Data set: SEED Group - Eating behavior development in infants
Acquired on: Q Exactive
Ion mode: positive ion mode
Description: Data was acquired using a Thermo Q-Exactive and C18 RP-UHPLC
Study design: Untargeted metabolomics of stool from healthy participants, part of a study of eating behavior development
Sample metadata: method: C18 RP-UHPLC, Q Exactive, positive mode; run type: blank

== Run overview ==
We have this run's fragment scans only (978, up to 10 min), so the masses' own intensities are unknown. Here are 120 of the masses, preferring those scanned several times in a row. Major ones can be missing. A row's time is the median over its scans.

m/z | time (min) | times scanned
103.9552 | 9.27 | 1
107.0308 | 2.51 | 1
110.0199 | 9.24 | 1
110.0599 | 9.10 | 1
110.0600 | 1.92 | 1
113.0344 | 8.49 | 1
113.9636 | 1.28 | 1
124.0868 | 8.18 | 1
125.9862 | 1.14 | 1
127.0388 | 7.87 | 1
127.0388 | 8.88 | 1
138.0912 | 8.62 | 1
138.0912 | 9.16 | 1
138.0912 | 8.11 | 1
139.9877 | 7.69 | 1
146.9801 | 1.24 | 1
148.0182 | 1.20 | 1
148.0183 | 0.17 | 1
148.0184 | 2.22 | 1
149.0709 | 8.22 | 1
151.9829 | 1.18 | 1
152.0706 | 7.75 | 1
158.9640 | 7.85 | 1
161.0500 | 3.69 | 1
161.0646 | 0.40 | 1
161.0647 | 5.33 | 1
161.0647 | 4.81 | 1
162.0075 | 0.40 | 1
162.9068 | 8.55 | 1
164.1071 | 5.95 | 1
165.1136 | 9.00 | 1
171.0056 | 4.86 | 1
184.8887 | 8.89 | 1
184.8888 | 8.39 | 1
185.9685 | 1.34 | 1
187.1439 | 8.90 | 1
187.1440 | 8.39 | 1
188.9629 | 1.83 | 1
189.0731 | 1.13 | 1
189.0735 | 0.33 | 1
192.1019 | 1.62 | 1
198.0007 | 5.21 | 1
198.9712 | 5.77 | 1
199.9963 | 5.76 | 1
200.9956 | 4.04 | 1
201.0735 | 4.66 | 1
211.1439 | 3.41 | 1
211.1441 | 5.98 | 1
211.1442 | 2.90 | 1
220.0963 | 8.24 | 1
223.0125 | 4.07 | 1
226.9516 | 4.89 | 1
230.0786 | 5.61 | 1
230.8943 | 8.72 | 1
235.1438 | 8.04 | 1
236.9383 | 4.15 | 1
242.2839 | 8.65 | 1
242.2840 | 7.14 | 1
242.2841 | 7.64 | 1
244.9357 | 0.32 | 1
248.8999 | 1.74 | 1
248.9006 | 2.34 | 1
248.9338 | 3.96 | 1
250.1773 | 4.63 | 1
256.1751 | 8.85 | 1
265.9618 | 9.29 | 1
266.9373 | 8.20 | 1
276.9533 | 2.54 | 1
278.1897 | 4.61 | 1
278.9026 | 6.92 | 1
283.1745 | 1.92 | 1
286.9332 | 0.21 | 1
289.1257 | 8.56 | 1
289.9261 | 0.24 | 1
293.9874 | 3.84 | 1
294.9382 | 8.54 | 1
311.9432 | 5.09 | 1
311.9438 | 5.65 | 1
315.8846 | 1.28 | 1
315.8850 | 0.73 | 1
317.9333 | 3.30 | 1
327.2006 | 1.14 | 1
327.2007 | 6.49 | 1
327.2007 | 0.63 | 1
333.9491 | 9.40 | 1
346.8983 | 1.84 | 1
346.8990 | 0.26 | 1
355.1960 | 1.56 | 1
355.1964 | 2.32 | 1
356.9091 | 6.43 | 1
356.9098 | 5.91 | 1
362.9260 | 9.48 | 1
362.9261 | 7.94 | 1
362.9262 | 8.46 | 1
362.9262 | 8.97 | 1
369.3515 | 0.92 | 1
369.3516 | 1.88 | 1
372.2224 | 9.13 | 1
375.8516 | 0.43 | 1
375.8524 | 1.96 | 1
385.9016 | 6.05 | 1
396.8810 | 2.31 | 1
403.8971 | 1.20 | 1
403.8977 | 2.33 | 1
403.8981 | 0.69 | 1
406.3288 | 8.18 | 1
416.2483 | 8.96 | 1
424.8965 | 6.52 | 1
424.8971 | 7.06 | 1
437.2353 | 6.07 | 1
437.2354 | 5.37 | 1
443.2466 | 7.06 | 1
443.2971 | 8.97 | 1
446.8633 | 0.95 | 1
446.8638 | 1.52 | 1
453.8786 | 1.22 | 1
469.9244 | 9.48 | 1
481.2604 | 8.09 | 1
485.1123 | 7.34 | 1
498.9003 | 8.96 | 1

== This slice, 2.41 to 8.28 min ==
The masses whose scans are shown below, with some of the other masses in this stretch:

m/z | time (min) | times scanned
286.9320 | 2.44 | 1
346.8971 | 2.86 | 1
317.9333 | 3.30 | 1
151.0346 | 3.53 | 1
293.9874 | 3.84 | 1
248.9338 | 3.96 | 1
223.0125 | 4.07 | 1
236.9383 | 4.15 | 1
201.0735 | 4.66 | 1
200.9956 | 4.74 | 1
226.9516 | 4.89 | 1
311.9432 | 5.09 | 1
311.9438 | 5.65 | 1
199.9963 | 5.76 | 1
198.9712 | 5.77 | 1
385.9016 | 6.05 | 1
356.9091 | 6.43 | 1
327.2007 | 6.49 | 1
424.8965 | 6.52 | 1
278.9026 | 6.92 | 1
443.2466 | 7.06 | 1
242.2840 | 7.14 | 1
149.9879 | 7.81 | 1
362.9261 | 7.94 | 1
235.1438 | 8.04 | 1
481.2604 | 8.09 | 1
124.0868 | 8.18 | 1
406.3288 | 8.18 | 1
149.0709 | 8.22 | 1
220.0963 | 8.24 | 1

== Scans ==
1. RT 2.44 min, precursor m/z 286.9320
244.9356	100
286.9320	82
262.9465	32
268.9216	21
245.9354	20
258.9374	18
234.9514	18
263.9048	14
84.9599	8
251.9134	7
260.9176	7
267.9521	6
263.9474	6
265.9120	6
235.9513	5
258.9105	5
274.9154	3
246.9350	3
Reads as inorganic or metal-containing ion.

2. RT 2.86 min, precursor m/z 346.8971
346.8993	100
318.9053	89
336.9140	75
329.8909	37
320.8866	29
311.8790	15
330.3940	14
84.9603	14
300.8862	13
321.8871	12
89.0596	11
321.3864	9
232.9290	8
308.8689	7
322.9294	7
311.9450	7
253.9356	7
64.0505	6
Reads as inorganic or metal-containing ion.

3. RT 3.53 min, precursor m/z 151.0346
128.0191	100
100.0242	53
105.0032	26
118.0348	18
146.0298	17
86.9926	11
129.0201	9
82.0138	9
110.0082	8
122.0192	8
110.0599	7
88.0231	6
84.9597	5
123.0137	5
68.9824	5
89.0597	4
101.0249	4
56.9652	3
Probably not a sample metabolite as such: magnesium adduct ion, MgC5H7N2O2+. This scan alone may not settle the call.

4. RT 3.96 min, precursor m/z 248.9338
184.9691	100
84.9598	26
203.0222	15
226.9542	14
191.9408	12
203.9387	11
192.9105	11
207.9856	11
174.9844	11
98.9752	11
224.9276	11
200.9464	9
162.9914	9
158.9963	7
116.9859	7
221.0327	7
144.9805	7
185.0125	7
Reads as inorganic or metal-containing ion.

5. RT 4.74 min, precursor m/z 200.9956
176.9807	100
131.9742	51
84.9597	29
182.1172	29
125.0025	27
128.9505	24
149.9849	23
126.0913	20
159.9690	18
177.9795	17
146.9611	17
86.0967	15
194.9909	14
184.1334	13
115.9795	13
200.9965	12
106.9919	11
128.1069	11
Reads as inorganic or metal-containing ion. This scan alone may not settle the call.

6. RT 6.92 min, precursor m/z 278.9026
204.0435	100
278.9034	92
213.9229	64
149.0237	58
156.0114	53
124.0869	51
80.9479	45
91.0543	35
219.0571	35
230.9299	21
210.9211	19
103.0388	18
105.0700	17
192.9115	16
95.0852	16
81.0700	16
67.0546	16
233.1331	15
Small ions: 67.0546 C5H7+. No confident formula. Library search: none.

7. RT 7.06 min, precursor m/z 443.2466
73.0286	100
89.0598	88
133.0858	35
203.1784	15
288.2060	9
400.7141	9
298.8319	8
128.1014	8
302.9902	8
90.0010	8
Likely formula C19H38O11 ([M+H]+, ion C19H39O11+).
Structure candidates for C19H38O11 [M+H]+, most likely first:
- O=COCCOCCOCCOCCOCCOCCOCCOCCOCCO (in silico): 0.17
- O=C(O)CCOCCOCCOCCOCCOCCOCCOCCOCCO: 0.05
- something else: 0.78
Fragment ions:
- 73.0286: C3H5O2+
- 89.0598: C4H9O2+
- 133.0858: C6H13O3+
- 203.1784: C15H23+

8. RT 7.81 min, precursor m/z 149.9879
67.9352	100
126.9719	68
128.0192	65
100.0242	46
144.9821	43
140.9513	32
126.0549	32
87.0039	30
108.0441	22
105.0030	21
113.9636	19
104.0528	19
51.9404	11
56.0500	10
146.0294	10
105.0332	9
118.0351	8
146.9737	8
No confident formula. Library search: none.

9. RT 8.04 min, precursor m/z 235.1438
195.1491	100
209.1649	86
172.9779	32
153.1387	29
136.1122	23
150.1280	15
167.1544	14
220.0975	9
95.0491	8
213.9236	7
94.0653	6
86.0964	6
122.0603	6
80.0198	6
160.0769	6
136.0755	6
Ion formula probably C13H19N2O2+. Another ion of the same compound would help confirm this.
Fragment ions:
- 86.0964: C5H12N+
- 94.0653: C6H8N+
- 95.0491: C6H7O+
- 122.0603: C7H8NO+
- 136.0755: C8H10NO+
- 136.1122: C9H14N+
- 150.1280: C10H16N+
- 153.1387: C9H17N2+

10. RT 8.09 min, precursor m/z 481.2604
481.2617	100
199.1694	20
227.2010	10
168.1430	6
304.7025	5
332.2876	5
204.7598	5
Likely decaethylene glycol, OCCOCCOCCOCCOCCOCCOCCOCCOCCOCCO (C20H42O11, [M+Na]+). Another ion of the same compound would help confirm this.
Fragment ions:
- 199.1694: C12H23O2+
- 227.2010: C14H27O2+
- 481.2617: C20H42NaO11+ precursor

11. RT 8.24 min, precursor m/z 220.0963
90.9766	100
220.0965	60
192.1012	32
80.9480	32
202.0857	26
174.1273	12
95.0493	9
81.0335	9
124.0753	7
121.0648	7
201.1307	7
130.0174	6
Ion formula probably C12H14NO3+. This scan alone may not settle the call.

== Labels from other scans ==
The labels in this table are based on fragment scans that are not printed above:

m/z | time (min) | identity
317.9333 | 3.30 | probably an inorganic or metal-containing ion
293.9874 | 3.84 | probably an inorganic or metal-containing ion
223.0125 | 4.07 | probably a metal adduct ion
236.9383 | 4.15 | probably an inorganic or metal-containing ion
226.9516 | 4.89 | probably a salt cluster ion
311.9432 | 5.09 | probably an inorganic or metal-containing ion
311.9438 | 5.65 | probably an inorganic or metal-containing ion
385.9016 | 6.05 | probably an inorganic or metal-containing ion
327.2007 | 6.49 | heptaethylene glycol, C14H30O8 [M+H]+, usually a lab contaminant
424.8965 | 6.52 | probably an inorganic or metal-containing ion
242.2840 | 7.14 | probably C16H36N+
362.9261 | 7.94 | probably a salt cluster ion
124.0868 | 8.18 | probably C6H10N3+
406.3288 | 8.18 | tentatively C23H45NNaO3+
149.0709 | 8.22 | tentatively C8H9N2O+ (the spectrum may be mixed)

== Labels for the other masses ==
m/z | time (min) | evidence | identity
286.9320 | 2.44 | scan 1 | probably an inorganic or metal-containing ion
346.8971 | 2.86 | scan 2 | probably an inorganic or metal-containing ion
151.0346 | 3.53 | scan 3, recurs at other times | probably a magnesium adduct ion (perhaps background, or a peak's tail)
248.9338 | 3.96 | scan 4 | probably an inorganic or metal-containing ion
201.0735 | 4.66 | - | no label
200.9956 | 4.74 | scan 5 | probably an inorganic or metal-containing ion
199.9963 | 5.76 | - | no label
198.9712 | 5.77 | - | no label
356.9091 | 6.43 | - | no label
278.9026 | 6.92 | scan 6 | no label
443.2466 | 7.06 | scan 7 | probably C19H38O11 [M+H]+
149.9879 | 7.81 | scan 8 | no label
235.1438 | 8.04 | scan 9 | tentatively C13H19N2O2+
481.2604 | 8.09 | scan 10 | likely decaethylene glycol, C20H42O11 [M+Na]+, usually a lab contaminant
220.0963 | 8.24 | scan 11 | tentatively C12H14NO3+